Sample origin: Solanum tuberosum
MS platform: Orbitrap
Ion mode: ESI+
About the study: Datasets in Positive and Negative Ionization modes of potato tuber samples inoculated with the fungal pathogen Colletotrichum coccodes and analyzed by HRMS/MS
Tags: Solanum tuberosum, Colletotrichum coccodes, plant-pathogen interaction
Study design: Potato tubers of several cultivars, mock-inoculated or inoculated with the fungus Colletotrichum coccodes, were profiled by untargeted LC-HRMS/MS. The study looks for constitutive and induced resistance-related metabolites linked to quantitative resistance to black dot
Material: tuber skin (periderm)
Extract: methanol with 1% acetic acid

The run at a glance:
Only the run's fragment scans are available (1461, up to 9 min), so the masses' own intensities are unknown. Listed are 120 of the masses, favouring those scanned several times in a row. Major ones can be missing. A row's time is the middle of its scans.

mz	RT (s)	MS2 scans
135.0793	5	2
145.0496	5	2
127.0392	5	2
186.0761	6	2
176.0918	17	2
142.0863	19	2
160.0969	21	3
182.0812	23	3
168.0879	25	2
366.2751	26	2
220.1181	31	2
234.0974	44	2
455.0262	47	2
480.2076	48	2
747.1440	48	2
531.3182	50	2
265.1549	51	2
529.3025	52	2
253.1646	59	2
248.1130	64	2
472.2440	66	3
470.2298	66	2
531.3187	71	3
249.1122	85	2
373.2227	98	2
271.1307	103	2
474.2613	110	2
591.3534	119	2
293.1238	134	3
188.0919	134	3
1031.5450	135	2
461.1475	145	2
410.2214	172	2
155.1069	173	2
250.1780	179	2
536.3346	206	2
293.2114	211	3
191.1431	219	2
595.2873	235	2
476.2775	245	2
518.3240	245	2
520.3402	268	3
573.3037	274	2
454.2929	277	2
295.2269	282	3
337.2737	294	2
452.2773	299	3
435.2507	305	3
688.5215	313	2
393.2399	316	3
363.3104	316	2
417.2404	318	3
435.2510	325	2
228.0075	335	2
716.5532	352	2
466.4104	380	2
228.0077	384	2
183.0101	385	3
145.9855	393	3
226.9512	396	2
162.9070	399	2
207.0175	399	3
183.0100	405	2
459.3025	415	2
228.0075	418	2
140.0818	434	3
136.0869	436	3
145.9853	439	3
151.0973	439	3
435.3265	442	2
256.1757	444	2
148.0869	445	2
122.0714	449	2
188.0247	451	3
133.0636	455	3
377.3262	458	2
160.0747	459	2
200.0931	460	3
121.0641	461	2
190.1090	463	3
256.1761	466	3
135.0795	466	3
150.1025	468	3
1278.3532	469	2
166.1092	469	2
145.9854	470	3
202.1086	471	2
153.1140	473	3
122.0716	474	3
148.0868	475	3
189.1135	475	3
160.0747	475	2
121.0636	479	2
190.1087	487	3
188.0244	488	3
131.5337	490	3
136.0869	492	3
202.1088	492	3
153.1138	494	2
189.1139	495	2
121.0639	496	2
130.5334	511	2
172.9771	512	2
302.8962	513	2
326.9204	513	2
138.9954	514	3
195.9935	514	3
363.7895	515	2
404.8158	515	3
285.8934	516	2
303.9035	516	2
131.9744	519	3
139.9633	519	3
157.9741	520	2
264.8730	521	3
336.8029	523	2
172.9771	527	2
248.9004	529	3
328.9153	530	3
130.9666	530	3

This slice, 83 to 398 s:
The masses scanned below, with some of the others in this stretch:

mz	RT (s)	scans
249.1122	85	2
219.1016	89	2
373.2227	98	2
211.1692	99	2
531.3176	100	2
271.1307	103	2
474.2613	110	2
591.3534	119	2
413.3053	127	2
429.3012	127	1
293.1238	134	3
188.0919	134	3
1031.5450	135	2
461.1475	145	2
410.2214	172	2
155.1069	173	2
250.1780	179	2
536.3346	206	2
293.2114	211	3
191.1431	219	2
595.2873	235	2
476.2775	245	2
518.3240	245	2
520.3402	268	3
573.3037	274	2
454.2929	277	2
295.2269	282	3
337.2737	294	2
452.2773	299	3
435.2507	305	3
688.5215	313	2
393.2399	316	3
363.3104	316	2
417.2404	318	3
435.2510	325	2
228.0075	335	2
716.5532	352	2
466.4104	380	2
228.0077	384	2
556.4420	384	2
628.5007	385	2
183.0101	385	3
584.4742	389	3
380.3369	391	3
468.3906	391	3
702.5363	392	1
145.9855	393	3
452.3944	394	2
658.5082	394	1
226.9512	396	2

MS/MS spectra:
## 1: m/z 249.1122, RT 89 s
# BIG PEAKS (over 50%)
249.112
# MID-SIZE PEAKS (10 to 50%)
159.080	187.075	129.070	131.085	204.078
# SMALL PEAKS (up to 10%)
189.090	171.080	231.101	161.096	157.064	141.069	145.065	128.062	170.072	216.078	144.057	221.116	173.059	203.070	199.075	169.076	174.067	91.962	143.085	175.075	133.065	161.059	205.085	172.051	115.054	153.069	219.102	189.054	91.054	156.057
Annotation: Assigned product ions: 231.101 C14H15O3+, 187.075 C12H11O2+, 171.080 C12H11O+, 159.080 C11H11O+, 131.085 C10H11+, 129.070 C10H9+. Composition C14H17O4+; not identified further.

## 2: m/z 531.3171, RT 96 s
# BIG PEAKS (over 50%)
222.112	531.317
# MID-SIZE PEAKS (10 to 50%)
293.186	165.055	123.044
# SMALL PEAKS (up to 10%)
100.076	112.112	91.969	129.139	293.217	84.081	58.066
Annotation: Fragment formulas: 293.186 C16H25N2O3+, 222.112 C12H16NO3+, 165.055 C9H9O3+, 123.044 C7H7O2+. Putatively Kukoamine A (C28H42N4O6, [M+H]+): O=C(CCc1ccc(O)c(O)c1)NCCCNCCCCNCCCNC(=O)CCc1ccc(O)c(O)c1 The isomer Kukoamine B (NCCCN(CCCCNCCCNC(=O)CCc1ccc(O)c(O)c1)C(=O)CCc1ccc(O)c(O)c1) fits about as well.

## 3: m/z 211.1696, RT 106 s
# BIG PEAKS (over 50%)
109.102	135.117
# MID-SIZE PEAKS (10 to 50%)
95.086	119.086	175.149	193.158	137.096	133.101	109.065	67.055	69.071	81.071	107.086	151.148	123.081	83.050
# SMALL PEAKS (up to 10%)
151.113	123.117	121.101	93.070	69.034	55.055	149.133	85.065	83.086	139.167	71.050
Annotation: Assigned ions: 135.117 C10H15+, 109.102 C8H13+, 95.086 C7H11+. Composition C13H23O2+; not identified further.

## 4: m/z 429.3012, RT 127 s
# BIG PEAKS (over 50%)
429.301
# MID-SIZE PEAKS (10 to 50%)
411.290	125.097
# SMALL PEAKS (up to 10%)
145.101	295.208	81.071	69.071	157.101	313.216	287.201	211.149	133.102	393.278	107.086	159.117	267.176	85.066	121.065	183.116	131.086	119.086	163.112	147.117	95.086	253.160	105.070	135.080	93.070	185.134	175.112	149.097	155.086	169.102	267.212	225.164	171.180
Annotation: Fragments: 411.290 C27H39O3+, 295.208 C21H27O+, 145.101 C11H13+, 125.097 C8H13O+. Composition C27H41O4+; not identified further.

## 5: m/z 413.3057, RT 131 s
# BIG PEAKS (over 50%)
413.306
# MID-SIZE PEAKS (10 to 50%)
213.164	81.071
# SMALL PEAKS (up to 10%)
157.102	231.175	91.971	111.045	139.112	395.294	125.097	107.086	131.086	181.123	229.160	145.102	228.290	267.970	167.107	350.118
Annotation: Assigned product ions: 231.175 C16H23O+, 213.164 C16H21+, 157.102 C12H13+, 81.071 C6H9+. Composition C27H41O3+; not identified further. Likely class: Steroids and steroid derivatives.

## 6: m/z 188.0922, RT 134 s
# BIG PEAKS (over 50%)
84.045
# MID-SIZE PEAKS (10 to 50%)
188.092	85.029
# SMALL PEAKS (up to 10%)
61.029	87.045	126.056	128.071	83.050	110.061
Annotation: Assigned ions: 128.071 C6H10NO2+, 126.056 C6H8NO2+, 87.045 C4H7O2+, 85.029 C4H5O2+, 84.045 C4H6NO+, 61.029 C2H5O2+. Composition C8H14NO4+; not identified further.

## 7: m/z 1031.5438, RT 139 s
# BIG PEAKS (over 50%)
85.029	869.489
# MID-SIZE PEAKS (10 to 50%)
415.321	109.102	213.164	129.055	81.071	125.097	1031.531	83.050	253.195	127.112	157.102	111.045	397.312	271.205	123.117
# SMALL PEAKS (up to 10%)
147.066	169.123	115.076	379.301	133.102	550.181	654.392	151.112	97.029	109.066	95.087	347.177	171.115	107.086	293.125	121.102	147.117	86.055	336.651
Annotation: Fragment formulas: 869.489 C45H73O16+, 415.321 C27H43O3+, 85.029 C4H5O2+. [M+H-H2O]+ of C51H84O22: Protodioscin, CC(CCC1(O)OC2CC3C4CC=C5CC(OC6OC(CO)C(OC7OC(C)C(O)C(O)C7O)C(O)C6OC6OC(C)C(O)C(O)C6O)CCC5(C)C4CCC3(C)C2C1C)COC1OC(CO)C(O)C(O)C1O, or an isomer much like it.

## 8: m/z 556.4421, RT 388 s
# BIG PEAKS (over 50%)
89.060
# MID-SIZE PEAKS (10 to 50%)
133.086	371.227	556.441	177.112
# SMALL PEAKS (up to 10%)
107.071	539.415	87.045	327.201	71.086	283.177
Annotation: Fragment formulas: 371.227 C16H35O9+, 133.086 C6H13O3+, 89.060 C4H9O2+. Likely Octaethylene glycol monododecyl ether, CCCCCCCCCCCCOCCOCCOCCOCCOCCOCCOCCOCCO or a close isomer (C28H58O9, [M+NH4]+).

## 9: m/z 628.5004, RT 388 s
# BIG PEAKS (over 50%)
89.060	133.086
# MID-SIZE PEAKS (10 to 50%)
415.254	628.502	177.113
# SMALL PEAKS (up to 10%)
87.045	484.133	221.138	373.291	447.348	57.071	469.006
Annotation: Fragment formulas: 415.254 C18H39O10+, 133.086 C6H13O3+, 89.060 C4H9O2+. [M+NH4]+ of C32H66O10; a weak lead is CCCCCCCCCCCCCCOCCOCCOCCOCCOCCOCCOCCOCCOCCO or something close to it.

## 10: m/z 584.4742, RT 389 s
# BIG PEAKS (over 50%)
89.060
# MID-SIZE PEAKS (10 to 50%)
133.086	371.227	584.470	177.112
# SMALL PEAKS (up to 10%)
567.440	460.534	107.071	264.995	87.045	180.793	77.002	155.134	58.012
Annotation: Assigned ions: 371.227 C16H35O9+, 133.086 C6H13O3+, 89.060 C4H9O2+. [M+NH4]+ of C30H62O9; a weak lead is CCCCCCCCCCCCCCOCCOCCOCCOCCOCCOCCOCCOCCO or something close to it.

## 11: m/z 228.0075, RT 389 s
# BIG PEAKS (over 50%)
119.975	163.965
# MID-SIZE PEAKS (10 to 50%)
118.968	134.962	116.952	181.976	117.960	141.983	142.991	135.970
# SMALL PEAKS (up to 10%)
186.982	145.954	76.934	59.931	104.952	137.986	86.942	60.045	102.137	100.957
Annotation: Reads as inorganic or metal-containing ion.

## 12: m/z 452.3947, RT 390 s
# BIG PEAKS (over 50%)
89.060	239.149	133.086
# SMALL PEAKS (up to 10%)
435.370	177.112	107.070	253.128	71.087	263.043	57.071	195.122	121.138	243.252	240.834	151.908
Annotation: Fragments: 435.370 C24H51O6+, 239.149 C10H23O6+, 107.070 C4H11O3+. Likely CCCCCCCCCCCCCCOCCOCCOCCOCCOCCO or a close isomer (C24H50O6, [M+NH4]+). Likely class: Organooxygen compounds.

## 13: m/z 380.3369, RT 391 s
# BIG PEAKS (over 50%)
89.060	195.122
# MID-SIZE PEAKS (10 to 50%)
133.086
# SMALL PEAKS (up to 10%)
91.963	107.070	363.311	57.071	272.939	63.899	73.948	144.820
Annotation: Fragments: 363.311 C20H43O5+, 195.122 C8H19O5+, 107.070 C4H11O3+, 57.071 C4H9+. [M+NH4]+ of C20H42O5; a weak lead is 3,6,9,12-Tetraoxatetracosan-1-ol, CCCCCCCCCCCCOCCOCCOCCOCCO or something close to it. Likely class: Organooxygen compounds.

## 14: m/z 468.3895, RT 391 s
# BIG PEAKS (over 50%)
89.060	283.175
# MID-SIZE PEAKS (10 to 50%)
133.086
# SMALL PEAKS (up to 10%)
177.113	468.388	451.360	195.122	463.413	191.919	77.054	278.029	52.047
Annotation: Ion C24H54NO7+, likely [M+NH4]+ of C24H50O7; structure open.
Candidates for C24H50O7 [M+NH4]+, with the chance of each:
- Hexaethylene glycol monododecyl ether, CCCCCCCCCCCCOCCOCCOCCOCCOCCOCCO, p=0.38
- CCCCCCCCCCC(C)OCCOCCOCCOCCOCCOCCO (in silico), p=0.05
- none of these, p=0.57

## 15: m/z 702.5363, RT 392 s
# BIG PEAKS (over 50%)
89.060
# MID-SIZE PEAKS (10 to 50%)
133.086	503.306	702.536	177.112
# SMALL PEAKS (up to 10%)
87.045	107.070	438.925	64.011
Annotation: Fragments: 503.306 C22H47O12+, 177.112 C8H17O4+, 133.086 C6H13O3+, 107.070 C4H11O3+, 89.060 C4H9O2+, 87.045 C4H7O2+. Ion C35H76NO12+, likely [M+NH4]+ of C35H72O12; structure open.
Candidates for C35H72O12 [M+NH4]+, with the chance of each:
- CCCCCCCCCCCCCOCCOCCOCCOCCOCCOCCOCCOCCOCCOCCOCCO, p=0.46
- CC(C)CCCCCCCCCCOCCOCCOCCOCCOCCOCCOCCOCCOCCOCCOCCO, p=0.04
- none of these, p=0.50

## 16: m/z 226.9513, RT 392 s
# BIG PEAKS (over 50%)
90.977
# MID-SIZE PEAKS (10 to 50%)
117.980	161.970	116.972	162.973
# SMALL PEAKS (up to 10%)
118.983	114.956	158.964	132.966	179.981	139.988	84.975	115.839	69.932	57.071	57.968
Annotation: Reads as salt cluster ion.

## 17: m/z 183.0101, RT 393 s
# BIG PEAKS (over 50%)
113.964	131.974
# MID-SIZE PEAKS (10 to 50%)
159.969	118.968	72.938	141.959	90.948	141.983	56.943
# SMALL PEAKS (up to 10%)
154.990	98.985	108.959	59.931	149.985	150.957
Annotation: Reads as inorganic or metal-containing ion.

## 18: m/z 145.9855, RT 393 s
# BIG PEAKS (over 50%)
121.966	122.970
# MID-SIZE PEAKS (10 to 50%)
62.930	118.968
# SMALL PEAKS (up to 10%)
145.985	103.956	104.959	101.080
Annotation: Reads as inorganic or metal-containing ion.

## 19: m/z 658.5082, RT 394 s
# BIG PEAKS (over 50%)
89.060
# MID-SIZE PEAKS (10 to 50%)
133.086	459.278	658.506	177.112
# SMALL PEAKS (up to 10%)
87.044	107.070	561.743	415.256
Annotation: Fragment formulas: 177.112 C8H17O4+, 133.086 C6H13O3+, 107.070 C4H11O3+, 89.060 C4H9O2+, 87.044 C4H7O2+. Ion C33H72NO11+, likely [M+NH4]+ of C33H68O11; structure open.
Candidates for C33H68O11 [M+NH4]+, with the chance of each:
- C13-Alcohol-10-ethoxylate, CCCCCCCCCCCCCOCCOCCOCCOCCOCCOCCOCCOCCOCCOCCO, p=0.23
- CCCCCCCCCCCC(C)OCCOCCOCCOCCOCCOCCOCCOCCOCCOCCO, p=0.20
- CC(C)CCCCCCCCCCOCCOCCOCCOCCOCCOCCOCCOCCOCCOCCO, p=0.05
- none of these, p=0.52

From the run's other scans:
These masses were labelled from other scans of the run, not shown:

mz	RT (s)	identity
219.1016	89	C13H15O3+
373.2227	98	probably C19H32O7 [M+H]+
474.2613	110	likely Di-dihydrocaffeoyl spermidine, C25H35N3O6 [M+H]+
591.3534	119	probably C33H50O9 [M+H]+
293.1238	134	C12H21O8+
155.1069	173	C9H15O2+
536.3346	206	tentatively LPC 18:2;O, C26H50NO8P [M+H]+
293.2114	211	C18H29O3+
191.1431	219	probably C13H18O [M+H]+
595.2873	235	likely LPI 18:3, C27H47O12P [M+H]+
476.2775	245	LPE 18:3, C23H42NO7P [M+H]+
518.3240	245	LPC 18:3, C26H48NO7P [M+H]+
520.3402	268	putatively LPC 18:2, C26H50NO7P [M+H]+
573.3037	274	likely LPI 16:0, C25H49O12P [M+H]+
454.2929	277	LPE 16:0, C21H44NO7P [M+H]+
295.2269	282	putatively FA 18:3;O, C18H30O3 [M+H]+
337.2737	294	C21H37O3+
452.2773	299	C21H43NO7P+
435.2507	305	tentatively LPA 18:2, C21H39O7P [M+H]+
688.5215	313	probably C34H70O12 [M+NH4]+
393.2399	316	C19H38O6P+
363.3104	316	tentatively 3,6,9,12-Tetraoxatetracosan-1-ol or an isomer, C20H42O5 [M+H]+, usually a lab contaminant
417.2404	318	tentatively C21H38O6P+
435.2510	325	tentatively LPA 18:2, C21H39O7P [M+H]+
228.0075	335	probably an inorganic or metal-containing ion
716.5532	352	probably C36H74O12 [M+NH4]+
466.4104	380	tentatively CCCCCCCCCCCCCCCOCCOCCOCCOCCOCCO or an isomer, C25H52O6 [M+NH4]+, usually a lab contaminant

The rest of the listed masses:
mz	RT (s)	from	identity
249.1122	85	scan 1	C14H17O4+
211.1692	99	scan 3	C13H23O2+
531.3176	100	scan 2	putatively Kukoamine A or an isomer, C28H42N4O6 [M+H]+
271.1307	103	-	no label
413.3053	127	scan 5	C27H41O3+
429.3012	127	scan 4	C27H41O4+
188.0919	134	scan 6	C8H14NO4+
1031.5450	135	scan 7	Protodioscin or an isomer, C51H84O22 [M+H-H2O]+
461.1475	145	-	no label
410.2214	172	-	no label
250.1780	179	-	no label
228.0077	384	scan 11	probably an inorganic or metal-containing ion
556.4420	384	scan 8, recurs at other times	likely Octaethylene glycol monododecyl ether or an isomer, C28H58O9 [M+NH4]+, usually a lab contaminant (perhaps background, or a peak's tail)
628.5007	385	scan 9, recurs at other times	tentatively CCCCCCCCCCCCCCOCCOCCOCCOCCOCCOCCOCCOCCOCCO or an isomer, C32H66O10 [M+NH4]+, usually a lab contaminant (perhaps background, or a peak's tail)
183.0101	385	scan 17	probably an inorganic or metal-containing ion
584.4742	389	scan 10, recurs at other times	tentatively CCCCCCCCCCCCCCOCCOCCOCCOCCOCCOCCOCCOCCO or an isomer, C30H62O9 [M+NH4]+, usually a lab contaminant (perhaps background, or a peak's tail)
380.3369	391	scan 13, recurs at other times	tentatively 3,6,9,12-Tetraoxatetracosan-1-ol or an isomer, C20H42O5 [M+NH4]+, usually a lab contaminant (perhaps background, or a peak's tail)
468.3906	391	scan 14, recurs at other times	probably C24H50O7 [M+NH4]+ (perhaps background, or a peak's tail)
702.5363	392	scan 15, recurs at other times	probably C35H72O12 [M+NH4]+ (perhaps background, or a peak's tail)
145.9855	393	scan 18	probably an inorganic or metal-containing ion
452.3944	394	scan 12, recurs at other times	likely CCCCCCCCCCCCCCOCCOCCOCCOCCOCCO or an isomer, C24H50O6 [M+NH4]+, usually a lab contaminant (perhaps background, or a peak's tail)
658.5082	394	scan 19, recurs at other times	probably C33H68O11 [M+NH4]+ (perhaps background, or a peak's tail)
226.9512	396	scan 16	probably a salt cluster ion